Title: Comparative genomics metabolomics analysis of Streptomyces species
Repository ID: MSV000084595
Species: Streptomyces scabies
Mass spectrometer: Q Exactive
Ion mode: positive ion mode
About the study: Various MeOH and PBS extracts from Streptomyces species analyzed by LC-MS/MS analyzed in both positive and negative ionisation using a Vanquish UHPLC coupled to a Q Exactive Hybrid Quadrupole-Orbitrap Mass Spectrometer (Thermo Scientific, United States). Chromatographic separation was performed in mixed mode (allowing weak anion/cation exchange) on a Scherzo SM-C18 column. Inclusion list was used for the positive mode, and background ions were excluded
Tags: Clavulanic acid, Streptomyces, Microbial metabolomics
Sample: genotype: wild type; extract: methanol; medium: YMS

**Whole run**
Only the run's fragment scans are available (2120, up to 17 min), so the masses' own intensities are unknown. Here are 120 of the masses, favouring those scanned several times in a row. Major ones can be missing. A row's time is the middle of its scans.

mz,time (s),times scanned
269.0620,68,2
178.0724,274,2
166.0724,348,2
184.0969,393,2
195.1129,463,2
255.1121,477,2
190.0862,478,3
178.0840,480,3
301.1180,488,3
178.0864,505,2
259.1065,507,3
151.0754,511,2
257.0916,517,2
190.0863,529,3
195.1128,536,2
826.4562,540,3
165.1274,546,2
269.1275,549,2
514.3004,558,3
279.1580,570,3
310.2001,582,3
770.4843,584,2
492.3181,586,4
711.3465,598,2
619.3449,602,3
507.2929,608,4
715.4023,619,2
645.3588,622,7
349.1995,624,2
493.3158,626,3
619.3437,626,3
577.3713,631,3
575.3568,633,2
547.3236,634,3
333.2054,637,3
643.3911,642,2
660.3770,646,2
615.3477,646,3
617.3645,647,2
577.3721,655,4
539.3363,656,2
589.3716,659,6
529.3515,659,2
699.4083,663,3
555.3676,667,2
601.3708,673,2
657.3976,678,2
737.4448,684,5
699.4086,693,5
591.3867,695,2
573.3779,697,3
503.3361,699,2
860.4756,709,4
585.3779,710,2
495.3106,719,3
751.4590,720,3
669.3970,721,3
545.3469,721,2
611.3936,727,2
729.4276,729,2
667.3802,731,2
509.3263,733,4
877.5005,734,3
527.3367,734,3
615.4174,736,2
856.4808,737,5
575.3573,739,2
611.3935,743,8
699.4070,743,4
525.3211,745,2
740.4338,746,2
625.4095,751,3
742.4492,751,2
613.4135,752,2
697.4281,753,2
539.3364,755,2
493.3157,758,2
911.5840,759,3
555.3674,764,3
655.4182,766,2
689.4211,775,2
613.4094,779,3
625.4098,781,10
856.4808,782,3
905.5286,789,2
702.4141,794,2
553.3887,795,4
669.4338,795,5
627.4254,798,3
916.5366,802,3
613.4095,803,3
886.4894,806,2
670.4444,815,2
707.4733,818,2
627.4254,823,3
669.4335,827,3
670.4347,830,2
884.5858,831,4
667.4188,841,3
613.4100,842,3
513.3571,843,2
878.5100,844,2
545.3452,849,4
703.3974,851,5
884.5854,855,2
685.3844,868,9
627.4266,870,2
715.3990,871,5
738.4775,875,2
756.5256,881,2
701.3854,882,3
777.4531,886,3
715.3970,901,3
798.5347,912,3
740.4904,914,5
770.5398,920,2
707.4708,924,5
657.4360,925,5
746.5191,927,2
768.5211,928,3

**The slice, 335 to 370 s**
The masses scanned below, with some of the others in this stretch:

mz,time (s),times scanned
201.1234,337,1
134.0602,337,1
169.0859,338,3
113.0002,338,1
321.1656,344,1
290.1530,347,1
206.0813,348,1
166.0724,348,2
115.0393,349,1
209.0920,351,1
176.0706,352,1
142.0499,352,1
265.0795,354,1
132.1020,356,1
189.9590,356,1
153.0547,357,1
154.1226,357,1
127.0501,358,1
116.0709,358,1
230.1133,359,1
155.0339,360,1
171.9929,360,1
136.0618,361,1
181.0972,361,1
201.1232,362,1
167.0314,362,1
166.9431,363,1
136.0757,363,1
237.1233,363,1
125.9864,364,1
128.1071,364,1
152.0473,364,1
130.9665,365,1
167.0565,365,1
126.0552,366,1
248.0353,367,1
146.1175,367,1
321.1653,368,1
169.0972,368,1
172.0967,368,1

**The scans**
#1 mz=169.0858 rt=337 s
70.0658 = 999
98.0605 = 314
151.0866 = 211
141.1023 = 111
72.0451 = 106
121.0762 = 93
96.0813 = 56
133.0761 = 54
Fragments with one fitting formula: 121.0762 C7H9N2+, 98.0605 C5H8NO+, 96.0813 C6H10N+.

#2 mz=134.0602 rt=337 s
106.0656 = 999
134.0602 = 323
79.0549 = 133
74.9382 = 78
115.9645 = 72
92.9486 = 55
The ion is C8H8NO+. Confidence 0.99.
Fragment ions: 134.0602 C8H8NO+ precursor; 106.0656 C7H8N+; 79.0549 C6H7+

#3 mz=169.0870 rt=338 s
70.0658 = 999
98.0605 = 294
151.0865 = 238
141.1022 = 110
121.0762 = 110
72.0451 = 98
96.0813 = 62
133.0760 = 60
Fragments with one fitting formula: 98.0605 C5H8NO+, 96.0813 C6H10N+.

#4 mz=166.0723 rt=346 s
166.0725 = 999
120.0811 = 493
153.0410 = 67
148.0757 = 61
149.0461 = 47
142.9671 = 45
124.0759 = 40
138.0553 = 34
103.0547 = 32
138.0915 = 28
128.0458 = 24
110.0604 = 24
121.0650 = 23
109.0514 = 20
Best ion formula, uncertain: C6H8N5O+.

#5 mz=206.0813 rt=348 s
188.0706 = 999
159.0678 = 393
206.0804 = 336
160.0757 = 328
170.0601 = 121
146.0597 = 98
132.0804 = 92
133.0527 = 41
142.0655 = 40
Ion C11H12NO3+, likely [M+H]+ of C11H11NO3; structure open. Confidence 0.93.
Fragment ions: 206.0804 C11H12NO3+ precursor; 188.0706 C11H10NO2+; 170.0601 C11H8NO+; 160.0757 C10H10NO+; 159.0678 C10H9NO+•; 146.0597 C9H8NO+; 142.0655 C10H8N+; 132.0804 C9H10N+

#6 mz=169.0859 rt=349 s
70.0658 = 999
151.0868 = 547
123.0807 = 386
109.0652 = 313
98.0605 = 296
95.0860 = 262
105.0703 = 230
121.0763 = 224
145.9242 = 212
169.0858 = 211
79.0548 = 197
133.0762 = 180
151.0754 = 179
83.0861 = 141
Neutral losses: CH2O2 to 123.0807, C2H4O2 to 109.0652, CH2O2 + H2O to 105.0703, C2H2O3 to 95.0860. Fragments with one fitting formula: 123.0807 C8H11O+, 121.0763 C7H9N2+, 109.0652 C7H9O+, 105.0703 C8H9+, 98.0605 C5H8NO+, 95.0860 C7H11+, 83.0861 C6H11+, 79.0548 C6H7+.

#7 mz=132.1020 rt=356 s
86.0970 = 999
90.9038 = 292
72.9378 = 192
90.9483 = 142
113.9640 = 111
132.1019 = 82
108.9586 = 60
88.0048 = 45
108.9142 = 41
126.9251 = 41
Tentatively Leucine, CC(C)CC(N)C(=O)O or a related isomer (C6H13NO2, [M+H]+). Confidence 0.67.
Fragment ions: 132.1019 C6H14NO2+ precursor; 86.0970 C5H12N+

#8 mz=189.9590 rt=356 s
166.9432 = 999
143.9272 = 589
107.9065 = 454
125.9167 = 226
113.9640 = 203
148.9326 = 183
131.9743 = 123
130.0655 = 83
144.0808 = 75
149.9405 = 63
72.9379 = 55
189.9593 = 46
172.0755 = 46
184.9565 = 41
Reads as inorganic or metal-containing ion. Confidence 0.80.

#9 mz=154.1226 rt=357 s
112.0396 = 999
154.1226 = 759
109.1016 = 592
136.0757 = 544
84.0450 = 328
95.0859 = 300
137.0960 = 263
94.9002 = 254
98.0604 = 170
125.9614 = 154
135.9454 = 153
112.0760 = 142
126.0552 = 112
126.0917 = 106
The ion is C9H16NO+.

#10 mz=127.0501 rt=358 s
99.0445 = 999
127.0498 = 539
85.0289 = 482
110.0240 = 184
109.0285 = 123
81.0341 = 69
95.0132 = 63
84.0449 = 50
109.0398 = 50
Ion C5H7N2O2+, likely [M+H]+ of C5H6N2O2; structure open.

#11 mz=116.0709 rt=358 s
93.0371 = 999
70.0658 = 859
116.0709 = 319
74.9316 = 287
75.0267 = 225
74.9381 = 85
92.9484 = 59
The ion is C5H10NO2+. Much of the strong signal is not assigned to this ion.

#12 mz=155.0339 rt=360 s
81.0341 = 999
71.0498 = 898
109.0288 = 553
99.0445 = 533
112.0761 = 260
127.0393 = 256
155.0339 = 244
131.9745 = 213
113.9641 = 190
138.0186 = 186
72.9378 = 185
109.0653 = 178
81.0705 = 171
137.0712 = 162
Ion C7H7O4+, likely [M+H]+ of C7H6O4; structure open. This scan alone may not settle the call. Confidence 0.74.
Ranked candidates for C7H6O4 [M+H]+: patulin, O=C1C=C2C(=CCOC2O)O1, p=0.31; neopatulin, O=C1C=C2COC(O)C=C2O1, p=0.04; none of these, p=0.65
Fragment ions: 155.0339 C7H7O4+ precursor; 127.0393 C6H7O3+; 109.0288 C6H5O2+; 99.0445 C5H7O2+; 81.0341 C5H5O+; 71.0498 C4H7O+

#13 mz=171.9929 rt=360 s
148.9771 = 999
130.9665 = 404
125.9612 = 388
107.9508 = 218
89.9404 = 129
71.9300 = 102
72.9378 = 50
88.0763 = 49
Reads as inorganic or metal-containing ion. Confidence 0.80.

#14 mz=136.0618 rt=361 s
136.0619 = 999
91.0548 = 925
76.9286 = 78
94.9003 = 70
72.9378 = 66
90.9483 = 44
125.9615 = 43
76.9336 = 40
The ion is C5H6N5+.

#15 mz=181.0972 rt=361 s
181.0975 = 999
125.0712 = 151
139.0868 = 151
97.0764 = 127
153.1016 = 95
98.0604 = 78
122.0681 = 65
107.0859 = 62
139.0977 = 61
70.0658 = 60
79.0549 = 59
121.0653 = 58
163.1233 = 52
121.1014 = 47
Best ion formula, uncertain: C9H13N2O2+. Confidence 0.78.
Fragment ions: 181.0975 C9H13N2O2+ precursor; 153.1016 C8H13N2O+; 139.0868 C7H11N2O+; 125.0712 C6H9N2O+; 121.0653 C8H9O+; 107.0859 C8H11+; 98.0604 C5H8NO+; 97.0764 C5H9N2+; 79.0549 C6H7+; 70.0658 C4H8N+

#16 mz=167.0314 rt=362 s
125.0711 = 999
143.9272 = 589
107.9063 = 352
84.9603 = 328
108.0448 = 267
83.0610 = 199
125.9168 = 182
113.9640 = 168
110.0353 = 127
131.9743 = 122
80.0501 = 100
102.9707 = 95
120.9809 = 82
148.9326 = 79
The ion is C6H8NaO4+. This ion alone may not settle the call. Much of the strong signal is not assigned to this ion.

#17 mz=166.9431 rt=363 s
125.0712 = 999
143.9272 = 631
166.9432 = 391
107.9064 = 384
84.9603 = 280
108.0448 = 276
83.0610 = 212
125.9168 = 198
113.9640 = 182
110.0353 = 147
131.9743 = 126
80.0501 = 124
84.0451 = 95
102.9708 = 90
Probably not a sample metabolite as such: iron adduct ion, FeC2H6NO2Cl+. Confidence 0.93.

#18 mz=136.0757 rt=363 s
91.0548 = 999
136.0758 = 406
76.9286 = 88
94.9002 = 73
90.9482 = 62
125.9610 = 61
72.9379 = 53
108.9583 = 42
The ion is C8H10NO+. This scan alone may not settle the call. Confidence 0.98.
Fragment ions: 136.0758 C8H10NO+ precursor; 91.0548 C7H7+

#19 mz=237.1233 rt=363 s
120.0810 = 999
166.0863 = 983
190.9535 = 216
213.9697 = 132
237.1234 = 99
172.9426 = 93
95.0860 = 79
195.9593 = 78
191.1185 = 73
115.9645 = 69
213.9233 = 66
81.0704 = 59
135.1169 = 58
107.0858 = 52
Ion C12H17N2O3+, likely [M+H]+ of C12H16N2O3; structure open. Confidence 0.94.
Ranked candidates for C12H16N2O3 [M+H]+: Ala-phe, CC(N)C(=O)NC(Cc1ccccc1)C(=O)O, p=0.29; none of these, p=0.71
Fragment ions: 237.1234 C12H17N2O3+ precursor; 191.1185 C11H15N2O+; 166.0863 C9H12NO2+; 135.1169 C10H15+; 120.0810 C8H10N+; 107.0858 C8H11+; 95.0860 C7H11+; 81.0704 C6H9+

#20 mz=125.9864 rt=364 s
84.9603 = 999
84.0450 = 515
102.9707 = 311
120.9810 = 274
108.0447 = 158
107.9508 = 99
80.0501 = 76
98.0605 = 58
Probably not a sample metabolite as such: calcium adduct ion, CaC3H4NO2+. Confidence 0.65.

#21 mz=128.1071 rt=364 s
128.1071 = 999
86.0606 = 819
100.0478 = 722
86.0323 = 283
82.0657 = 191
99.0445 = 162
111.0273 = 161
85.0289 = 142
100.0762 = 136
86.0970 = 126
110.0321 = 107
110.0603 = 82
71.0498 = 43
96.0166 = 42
Ion C7H14NO+, likely [M+H]+ of C7H13NO; structure open.

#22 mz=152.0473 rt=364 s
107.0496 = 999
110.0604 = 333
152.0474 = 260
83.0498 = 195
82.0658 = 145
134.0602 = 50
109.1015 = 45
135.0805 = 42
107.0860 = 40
Fragments with one fitting formula: 107.0496 C7H7O+, 83.0498 C5H7O+.

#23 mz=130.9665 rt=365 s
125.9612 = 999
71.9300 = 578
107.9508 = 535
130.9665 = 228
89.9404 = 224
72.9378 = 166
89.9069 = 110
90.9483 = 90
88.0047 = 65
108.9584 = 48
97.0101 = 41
Reads as inorganic or metal-containing ion. Confidence 0.80.

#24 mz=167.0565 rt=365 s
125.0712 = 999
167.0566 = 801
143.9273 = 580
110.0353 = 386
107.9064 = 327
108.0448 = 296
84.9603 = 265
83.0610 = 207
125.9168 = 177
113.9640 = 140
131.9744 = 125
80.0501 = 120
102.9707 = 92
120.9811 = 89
Ion C6H7N4O2+, likely [M+H]+ of C6H6N4O2; structure open. Much of the strong signal is not assigned to this ion.

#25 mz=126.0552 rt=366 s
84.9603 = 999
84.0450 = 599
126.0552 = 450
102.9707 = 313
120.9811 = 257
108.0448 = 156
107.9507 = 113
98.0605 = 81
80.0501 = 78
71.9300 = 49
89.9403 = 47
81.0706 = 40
The ion is C6H8NO2+.

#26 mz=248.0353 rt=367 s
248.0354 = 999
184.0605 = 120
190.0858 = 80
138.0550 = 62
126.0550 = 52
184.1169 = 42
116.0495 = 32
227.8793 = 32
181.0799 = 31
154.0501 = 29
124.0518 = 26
Fragments with one fitting formula: 154.0501 C7H8NO3+, 126.0550 C6H8NO2+.

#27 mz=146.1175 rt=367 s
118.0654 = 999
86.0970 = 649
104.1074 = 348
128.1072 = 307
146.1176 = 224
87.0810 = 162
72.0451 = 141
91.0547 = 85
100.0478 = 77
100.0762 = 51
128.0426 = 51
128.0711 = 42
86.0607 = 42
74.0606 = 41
The ion is C7H16NO2+. Confidence 1.00.
Fragment ions: 146.1176 C7H16NO2+ precursor; 128.1072 C7H14NO+; 104.1074 C5H14NO+; 100.0762 C5H10NO+; 87.0810 C5H11O+; 86.0970 C5H12N+; 86.0607 C4H8NO+; 74.0606 C3H8NO+; 72.0451 C3H6NO+

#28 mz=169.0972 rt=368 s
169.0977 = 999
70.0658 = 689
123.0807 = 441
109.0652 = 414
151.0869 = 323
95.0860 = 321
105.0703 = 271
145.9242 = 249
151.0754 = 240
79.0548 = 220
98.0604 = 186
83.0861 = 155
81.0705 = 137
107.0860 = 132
Ion C8H13N2O2+, likely [M+H]+ of C8H12N2O2; structure open. Confidence 0.81.
Ranked candidates for C8H12N2O2 [M+H]+: Cyclo(-Ala-Pro), CC1N=C(O)C2CCCN2C1=O, p=0.26; N-prop-2-enoylpyrrolidine-2-carboxamide, C=CC(=O)NC(=O)C1CCCN1, p=0.05; none of these, p=0.69
Fragment ions: 169.0977 C8H13N2O2+ precursor; 151.0869 C8H11N2O+; 109.0652 C7H9O+; 98.0604 C5H8NO+; 95.0860 C7H11+; 83.0861 C6H11+; 81.0705 C6H9+; 79.0548 C6H7+; 70.0658 C4H8N+

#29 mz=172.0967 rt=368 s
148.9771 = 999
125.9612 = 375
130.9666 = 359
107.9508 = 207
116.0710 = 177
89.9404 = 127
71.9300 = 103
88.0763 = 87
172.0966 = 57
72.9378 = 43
The ion is C8H14NO3+. This scan alone may not settle the call. Much of the strong signal is not assigned to this ion.

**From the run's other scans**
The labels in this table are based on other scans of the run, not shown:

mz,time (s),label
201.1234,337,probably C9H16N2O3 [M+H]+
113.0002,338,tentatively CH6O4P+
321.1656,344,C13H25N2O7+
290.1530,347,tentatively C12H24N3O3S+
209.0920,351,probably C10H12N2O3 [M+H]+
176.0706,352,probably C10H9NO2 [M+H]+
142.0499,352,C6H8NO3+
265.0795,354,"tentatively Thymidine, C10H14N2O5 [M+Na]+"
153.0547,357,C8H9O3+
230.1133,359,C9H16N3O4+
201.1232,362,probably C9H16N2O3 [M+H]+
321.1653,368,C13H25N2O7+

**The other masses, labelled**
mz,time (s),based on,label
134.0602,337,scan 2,C8H8NO+
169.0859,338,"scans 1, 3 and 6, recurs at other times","unlabelled (perhaps background, or a peak's tail)"
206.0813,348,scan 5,probably C11H11NO3 [M+H]+
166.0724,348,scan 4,tentatively C6H8N5O+
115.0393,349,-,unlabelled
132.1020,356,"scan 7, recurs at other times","tentatively Leucine or an isomer, C6H13NO2 [M+H]+ (perhaps background, or a peak's tail)"
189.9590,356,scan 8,probably an inorganic or metal-containing ion
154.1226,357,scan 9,probably C9H16NO+
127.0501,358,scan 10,probably C5H6N2O2 [M+H]+
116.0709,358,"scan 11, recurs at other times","probably C5H10NO2+ (the spectrum may be mixed) (perhaps background, or a peak's tail)"
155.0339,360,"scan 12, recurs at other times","probably C7H6O4 [M+H]+ (perhaps background, or a peak's tail)"
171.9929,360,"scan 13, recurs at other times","probably an inorganic or metal-containing ion (perhaps background, or a peak's tail)"
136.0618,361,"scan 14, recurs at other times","probably C5H6N5+ (perhaps background, or a peak's tail)"
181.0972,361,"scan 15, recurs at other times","tentatively C9H13N2O2+ (perhaps background, or a peak's tail)"
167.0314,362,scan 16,probably C6H8NaO4+ (the spectrum may be mixed)
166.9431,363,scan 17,probably an iron adduct ion
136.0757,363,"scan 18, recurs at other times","probably C8H10NO+ (perhaps background, or a peak's tail)"
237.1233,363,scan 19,probably C12H16N2O3 [M+H]+
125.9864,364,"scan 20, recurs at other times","probably a calcium adduct ion (perhaps background, or a peak's tail)"
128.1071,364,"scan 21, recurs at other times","probably C7H13NO [M+H]+ (perhaps background, or a peak's tail)"
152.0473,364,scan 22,unlabelled
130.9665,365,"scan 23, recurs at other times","probably an inorganic or metal-containing ion (perhaps background, or a peak's tail)"
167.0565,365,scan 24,probably C6H6N4O2 [M+H]+ (the spectrum may be mixed)
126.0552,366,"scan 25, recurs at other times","probably C6H8NO2+ (perhaps background, or a peak's tail)"
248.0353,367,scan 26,unlabelled
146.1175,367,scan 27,C7H16NO2+
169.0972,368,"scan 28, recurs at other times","probably C8H12N2O2 [M+H]+ (perhaps background, or a peak's tail)"
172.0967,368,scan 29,probably C8H14NO3+ (the spectrum may be mixed)